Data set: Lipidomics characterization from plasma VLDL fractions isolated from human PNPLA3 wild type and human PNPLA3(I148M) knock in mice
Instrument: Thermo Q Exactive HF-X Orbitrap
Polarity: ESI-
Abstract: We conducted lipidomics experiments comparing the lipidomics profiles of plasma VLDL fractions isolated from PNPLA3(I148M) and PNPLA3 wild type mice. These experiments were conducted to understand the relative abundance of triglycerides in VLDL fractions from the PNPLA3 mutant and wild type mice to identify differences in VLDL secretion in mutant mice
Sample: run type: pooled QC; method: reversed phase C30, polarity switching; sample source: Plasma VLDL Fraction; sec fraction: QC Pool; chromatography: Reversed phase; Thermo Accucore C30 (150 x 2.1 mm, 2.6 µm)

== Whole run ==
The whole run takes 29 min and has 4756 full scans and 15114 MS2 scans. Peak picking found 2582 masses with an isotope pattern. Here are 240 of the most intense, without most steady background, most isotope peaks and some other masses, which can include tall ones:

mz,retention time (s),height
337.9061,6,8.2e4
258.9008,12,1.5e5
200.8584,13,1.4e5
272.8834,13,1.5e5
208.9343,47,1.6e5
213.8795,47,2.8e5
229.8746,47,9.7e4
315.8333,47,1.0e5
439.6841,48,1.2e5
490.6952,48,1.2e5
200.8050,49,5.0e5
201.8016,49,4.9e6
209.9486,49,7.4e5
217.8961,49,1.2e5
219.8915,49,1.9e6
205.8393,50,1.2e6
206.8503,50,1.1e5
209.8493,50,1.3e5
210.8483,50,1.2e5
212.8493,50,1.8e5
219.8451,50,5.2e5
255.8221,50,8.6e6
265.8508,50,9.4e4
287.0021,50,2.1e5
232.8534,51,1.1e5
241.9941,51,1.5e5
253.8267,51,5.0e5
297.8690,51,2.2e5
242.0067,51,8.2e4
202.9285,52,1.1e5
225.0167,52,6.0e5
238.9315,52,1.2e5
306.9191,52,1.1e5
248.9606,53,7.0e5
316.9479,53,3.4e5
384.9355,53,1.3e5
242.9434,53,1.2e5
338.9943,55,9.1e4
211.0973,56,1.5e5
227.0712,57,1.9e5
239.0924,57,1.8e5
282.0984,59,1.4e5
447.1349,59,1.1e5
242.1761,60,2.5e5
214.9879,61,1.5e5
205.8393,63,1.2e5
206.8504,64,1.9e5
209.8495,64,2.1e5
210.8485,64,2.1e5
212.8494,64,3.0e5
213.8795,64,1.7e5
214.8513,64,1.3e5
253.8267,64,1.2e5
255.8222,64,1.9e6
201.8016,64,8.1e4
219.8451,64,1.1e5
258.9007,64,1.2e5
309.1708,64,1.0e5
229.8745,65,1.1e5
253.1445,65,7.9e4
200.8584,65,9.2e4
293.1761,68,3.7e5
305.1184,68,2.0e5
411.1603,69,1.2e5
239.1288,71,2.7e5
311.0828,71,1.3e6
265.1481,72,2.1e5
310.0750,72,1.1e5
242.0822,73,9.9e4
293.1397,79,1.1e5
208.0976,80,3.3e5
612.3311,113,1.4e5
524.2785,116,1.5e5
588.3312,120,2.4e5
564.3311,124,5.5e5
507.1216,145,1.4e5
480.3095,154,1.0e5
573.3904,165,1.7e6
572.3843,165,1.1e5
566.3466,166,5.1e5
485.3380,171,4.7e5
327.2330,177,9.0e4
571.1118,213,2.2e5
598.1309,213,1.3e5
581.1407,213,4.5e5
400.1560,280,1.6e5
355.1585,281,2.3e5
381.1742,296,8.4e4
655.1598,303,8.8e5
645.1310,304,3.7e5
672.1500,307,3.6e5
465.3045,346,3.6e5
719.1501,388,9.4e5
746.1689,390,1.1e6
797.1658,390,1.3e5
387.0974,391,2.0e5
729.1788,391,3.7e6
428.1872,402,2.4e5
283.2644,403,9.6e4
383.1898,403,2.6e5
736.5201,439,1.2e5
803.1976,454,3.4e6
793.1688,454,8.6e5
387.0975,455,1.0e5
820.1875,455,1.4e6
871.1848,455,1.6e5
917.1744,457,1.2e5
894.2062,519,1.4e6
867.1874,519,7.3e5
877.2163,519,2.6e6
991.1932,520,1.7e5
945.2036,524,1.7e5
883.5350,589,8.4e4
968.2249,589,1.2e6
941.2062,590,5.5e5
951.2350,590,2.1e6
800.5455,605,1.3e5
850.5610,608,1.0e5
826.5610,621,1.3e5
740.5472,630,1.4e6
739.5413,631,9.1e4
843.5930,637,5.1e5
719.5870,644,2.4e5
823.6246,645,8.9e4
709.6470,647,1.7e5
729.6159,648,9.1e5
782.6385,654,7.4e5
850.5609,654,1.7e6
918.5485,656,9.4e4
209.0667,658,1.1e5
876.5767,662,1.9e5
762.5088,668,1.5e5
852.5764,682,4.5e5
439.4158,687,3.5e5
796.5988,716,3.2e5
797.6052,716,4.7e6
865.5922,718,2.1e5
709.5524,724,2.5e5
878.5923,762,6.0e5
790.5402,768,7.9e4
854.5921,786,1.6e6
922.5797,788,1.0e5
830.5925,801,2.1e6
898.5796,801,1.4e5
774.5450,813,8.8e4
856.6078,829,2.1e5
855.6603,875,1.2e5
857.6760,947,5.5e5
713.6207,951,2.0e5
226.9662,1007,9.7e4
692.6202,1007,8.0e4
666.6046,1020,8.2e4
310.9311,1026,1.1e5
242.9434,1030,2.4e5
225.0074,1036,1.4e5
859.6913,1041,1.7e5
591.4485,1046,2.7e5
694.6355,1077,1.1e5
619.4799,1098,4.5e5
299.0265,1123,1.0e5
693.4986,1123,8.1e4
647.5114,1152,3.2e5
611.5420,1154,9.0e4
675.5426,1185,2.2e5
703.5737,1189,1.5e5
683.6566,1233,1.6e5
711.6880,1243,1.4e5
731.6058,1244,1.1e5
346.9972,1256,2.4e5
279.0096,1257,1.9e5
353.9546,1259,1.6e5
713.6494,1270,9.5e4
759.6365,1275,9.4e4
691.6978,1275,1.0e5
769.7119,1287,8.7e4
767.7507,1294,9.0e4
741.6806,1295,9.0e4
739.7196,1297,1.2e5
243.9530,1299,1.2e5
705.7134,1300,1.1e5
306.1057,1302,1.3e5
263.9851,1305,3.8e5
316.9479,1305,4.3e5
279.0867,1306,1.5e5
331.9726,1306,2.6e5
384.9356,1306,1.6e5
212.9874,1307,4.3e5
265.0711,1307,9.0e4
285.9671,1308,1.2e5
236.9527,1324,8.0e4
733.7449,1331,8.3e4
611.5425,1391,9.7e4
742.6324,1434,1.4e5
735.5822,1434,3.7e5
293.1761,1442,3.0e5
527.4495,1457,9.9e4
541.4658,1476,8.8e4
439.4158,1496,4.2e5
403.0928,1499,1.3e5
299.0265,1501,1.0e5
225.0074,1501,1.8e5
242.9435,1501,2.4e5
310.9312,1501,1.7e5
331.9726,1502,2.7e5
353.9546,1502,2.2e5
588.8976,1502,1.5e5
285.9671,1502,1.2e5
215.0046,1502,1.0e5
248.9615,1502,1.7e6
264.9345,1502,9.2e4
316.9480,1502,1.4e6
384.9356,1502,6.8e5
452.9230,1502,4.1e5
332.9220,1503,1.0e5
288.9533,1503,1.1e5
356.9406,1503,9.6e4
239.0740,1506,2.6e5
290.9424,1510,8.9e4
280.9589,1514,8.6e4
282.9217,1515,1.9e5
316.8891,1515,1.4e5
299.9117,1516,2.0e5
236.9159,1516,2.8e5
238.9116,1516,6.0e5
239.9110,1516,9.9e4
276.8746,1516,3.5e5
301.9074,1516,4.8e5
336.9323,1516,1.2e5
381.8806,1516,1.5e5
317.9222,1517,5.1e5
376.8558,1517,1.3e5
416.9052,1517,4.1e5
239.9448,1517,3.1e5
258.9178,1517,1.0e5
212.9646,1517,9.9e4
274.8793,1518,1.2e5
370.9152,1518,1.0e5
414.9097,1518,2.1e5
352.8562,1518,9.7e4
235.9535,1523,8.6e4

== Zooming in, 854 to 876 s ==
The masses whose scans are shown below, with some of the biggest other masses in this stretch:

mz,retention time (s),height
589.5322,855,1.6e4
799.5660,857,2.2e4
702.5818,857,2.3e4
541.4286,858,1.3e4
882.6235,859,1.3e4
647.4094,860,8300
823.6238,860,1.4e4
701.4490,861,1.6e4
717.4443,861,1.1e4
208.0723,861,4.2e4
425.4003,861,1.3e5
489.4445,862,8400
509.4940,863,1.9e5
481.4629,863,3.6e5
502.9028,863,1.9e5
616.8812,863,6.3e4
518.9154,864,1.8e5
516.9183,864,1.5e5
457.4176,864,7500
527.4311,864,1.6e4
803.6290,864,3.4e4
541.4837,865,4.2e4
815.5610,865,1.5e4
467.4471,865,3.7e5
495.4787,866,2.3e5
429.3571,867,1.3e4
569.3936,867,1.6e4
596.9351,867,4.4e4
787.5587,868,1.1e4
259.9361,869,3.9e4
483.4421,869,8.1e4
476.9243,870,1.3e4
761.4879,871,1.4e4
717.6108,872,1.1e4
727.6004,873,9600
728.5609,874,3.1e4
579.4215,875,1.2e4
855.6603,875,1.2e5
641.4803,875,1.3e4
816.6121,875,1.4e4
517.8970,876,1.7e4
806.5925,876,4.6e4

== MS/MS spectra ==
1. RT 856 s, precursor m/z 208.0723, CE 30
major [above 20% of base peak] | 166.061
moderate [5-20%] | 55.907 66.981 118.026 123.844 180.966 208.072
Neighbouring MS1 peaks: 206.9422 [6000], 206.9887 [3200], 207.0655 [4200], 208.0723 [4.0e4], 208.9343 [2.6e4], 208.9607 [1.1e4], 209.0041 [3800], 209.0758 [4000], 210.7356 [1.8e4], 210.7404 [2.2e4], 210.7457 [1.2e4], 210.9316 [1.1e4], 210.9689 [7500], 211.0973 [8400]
Precursor loses C2H2O to 166.061. Tentative formulas, best first: C9H10N3O3- 0.22. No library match.

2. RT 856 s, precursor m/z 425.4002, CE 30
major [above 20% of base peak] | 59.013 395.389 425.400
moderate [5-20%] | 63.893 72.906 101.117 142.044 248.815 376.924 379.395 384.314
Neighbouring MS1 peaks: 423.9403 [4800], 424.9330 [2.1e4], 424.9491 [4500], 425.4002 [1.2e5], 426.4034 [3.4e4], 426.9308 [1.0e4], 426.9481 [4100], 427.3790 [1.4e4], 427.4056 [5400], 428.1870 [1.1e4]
The ion is C27H53O3-.

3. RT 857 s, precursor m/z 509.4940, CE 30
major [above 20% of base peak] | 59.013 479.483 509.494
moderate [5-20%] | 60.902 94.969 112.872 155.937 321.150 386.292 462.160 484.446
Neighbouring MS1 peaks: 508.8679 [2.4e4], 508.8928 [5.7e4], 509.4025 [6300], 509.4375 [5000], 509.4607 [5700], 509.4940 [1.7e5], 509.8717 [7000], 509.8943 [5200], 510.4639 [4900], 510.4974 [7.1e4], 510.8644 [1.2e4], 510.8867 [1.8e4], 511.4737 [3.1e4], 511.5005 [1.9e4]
Best ion formula, uncertain: C33H65O3-. A better scan would help confirm this.

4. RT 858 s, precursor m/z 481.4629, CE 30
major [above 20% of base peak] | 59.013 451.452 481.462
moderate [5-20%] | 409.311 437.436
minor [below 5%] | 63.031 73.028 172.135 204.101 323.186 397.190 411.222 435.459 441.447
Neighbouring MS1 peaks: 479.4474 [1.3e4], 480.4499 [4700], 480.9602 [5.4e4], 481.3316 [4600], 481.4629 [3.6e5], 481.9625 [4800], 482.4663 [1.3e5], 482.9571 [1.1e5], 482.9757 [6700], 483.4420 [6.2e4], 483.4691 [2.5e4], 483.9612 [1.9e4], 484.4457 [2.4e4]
The ion is C31H61O3-.

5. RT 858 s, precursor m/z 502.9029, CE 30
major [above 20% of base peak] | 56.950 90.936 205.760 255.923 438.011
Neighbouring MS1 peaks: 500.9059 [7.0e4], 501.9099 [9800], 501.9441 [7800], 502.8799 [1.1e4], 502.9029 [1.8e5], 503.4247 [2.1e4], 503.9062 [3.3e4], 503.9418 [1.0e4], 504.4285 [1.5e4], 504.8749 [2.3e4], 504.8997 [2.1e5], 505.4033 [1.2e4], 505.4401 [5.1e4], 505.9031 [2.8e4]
Reads as inorganic or metal-containing ion.

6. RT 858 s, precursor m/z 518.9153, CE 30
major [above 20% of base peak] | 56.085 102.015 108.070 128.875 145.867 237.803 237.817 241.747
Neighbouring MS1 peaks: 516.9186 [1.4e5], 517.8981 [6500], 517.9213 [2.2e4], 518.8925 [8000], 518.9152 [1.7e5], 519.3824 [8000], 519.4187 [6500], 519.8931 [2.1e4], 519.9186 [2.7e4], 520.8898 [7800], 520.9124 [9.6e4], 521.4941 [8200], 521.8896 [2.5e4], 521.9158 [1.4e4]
Reads as inorganic or metal-containing ion.

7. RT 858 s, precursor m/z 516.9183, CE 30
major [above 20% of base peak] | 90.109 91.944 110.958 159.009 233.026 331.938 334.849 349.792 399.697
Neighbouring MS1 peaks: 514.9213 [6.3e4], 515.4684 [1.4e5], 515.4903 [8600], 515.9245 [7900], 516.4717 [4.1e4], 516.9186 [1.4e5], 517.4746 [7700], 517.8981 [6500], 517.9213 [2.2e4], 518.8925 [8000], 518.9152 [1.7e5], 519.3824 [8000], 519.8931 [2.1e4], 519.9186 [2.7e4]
Reads as inorganic or metal-containing ion.

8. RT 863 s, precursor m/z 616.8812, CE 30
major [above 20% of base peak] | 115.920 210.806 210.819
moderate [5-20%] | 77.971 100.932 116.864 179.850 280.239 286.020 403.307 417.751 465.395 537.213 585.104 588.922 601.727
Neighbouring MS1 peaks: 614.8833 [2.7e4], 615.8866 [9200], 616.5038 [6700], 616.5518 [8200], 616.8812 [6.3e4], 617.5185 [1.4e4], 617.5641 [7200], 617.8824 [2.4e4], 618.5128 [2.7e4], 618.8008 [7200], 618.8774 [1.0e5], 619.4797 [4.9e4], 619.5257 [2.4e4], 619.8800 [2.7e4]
Reads as inorganic or metal-containing ion.

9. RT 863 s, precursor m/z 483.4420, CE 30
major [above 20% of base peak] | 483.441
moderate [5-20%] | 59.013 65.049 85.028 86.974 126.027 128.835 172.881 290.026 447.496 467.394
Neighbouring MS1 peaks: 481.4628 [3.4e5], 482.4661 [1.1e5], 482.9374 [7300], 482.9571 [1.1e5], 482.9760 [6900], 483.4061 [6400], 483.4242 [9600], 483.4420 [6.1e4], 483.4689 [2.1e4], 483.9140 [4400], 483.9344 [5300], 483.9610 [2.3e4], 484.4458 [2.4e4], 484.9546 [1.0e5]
Best ion formula, uncertain: C30H59O4-. The spectrum may be mixed.

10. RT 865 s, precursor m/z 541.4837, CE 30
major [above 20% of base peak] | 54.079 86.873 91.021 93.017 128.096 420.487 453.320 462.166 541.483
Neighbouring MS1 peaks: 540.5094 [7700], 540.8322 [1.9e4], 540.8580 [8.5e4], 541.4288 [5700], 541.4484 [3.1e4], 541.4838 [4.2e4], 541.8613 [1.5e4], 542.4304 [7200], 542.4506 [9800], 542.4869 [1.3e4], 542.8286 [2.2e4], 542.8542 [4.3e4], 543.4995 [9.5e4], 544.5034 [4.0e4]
The ion is C33H65O5-. Another ion of the same compound would help confirm this. Some main peaks are unassigned, so the spectrum may be mixed. The spectrum may be mixed.

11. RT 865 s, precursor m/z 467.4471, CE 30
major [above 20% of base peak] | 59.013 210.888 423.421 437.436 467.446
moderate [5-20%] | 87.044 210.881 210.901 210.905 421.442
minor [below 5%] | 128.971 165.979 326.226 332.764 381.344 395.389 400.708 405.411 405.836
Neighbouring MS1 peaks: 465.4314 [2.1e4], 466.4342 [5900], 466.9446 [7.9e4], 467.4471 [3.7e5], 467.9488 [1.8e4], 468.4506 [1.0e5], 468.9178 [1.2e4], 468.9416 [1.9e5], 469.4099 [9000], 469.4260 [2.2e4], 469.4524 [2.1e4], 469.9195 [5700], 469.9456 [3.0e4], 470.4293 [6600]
The ion is C30H59O3-.

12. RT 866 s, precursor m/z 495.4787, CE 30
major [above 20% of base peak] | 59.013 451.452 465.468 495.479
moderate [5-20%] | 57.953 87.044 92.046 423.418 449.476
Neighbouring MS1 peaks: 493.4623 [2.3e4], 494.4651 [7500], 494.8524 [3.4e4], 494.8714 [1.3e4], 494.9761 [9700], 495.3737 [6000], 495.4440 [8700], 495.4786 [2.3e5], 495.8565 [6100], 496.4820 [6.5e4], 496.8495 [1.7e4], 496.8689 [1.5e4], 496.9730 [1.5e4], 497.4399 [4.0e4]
The ion is C32H63O3-.
Peak assignments:
- 87.044 = C4H7O2-
- 451.452 = C30H59O2-
- 465.468 = C31H61O2-
- 495.479 = C32H63O3- precursor

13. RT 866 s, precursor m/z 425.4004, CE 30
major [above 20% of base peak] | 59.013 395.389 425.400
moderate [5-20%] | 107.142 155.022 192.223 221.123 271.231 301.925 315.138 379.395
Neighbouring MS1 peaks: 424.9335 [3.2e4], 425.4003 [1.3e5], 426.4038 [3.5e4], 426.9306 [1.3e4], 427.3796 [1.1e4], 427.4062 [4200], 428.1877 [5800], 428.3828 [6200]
The ion is C27H53O3-.

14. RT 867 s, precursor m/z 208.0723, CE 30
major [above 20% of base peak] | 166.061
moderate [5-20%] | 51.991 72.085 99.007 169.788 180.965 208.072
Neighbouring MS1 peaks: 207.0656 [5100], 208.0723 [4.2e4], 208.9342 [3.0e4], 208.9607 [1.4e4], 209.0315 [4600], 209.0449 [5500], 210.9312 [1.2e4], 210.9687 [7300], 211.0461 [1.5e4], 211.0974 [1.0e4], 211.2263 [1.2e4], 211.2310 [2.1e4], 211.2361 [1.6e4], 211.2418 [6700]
Precursor loses C2H2O to 166.061. Tentative formulas, best first: C9H10N3O3- 0.13. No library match.

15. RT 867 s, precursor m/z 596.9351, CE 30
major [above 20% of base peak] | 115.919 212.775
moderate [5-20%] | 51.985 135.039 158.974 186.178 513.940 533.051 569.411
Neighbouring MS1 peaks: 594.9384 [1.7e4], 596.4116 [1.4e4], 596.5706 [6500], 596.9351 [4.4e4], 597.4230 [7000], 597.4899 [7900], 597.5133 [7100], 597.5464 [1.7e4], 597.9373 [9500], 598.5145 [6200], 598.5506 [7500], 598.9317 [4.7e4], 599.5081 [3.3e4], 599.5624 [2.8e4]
Reads as inorganic or metal-containing ion.

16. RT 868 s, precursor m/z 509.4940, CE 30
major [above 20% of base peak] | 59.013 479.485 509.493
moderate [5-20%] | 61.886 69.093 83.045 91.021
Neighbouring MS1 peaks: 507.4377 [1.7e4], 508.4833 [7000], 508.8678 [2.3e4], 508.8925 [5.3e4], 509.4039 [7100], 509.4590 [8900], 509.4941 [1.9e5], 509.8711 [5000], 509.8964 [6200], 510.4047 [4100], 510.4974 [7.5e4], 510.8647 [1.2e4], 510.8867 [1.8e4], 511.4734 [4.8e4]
Best ion formula, uncertain: C33H65O3-.

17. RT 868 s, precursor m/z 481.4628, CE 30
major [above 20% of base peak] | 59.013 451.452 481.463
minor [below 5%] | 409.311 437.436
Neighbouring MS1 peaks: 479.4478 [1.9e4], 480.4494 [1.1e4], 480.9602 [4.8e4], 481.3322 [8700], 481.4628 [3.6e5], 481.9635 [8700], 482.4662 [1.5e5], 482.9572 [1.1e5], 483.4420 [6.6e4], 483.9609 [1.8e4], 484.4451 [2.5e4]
The ion is C31H61O3-.

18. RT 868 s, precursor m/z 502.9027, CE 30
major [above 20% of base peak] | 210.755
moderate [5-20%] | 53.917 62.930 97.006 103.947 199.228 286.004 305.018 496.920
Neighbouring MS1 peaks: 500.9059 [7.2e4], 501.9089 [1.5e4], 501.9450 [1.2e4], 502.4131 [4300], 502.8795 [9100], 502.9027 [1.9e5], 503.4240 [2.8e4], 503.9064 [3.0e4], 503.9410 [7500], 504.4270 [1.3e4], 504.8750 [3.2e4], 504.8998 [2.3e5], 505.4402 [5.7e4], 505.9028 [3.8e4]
Reads as inorganic or metal-containing ion.

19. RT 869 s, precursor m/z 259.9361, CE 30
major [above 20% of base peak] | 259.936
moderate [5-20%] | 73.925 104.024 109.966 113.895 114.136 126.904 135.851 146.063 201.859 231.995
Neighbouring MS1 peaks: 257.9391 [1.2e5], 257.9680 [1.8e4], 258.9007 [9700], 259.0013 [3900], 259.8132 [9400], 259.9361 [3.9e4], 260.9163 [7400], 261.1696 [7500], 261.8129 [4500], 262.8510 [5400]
Reads as inorganic or metal-containing ion.

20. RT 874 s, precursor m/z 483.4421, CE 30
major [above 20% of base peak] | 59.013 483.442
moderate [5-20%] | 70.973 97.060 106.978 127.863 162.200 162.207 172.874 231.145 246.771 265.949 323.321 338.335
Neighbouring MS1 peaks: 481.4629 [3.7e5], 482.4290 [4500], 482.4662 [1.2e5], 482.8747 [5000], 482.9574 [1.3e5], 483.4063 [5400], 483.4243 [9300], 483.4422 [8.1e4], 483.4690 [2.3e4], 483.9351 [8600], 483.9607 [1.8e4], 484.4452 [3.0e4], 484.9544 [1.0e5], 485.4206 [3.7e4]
Best ion formula, uncertain: C30H59O4-. The spectrum may be mixed.

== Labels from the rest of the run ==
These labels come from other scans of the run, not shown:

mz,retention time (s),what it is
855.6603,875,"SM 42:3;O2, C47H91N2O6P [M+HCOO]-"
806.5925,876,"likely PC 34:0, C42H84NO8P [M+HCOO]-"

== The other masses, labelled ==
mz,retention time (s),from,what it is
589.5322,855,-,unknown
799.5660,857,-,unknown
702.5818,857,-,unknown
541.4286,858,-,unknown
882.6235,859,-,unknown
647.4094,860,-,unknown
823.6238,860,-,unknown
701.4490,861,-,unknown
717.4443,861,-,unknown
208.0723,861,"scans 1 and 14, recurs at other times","unknown (perhaps background, or a peak's tail)"
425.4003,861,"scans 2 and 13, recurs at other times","probably C27H53O3- (perhaps background, or a peak's tail)"
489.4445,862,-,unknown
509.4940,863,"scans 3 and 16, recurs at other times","tentatively C33H65O3- (perhaps background, or a peak's tail)"
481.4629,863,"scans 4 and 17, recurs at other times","probably C31H61O3- (perhaps background, or a peak's tail)"
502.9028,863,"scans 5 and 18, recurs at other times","probably an inorganic or metal-containing ion (perhaps background, or a peak's tail)"
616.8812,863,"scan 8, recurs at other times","probably an inorganic or metal-containing ion (perhaps background, or a peak's tail)"
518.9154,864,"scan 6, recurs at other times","probably an inorganic or metal-containing ion (perhaps background, or a peak's tail)"
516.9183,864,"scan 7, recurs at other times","probably an inorganic or metal-containing ion (perhaps background, or a peak's tail)"
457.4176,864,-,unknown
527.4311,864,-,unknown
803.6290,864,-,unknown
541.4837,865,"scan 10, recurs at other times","probably C33H65O5- (the spectrum may be mixed) (perhaps background, or a peak's tail)"
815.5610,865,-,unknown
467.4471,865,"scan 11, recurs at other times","probably C30H59O3- (perhaps background, or a peak's tail)"
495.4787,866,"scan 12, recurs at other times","C32H63O3- (perhaps background, or a peak's tail)"
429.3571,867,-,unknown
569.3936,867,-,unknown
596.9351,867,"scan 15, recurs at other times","probably an inorganic or metal-containing ion (perhaps background, or a peak's tail)"
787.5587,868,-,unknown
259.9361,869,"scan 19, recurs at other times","probably an inorganic or metal-containing ion (perhaps background, or a peak's tail)"
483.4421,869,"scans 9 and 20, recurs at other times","tentatively C30H59O4- (the spectrum may be mixed) (perhaps background, or a peak's tail)"
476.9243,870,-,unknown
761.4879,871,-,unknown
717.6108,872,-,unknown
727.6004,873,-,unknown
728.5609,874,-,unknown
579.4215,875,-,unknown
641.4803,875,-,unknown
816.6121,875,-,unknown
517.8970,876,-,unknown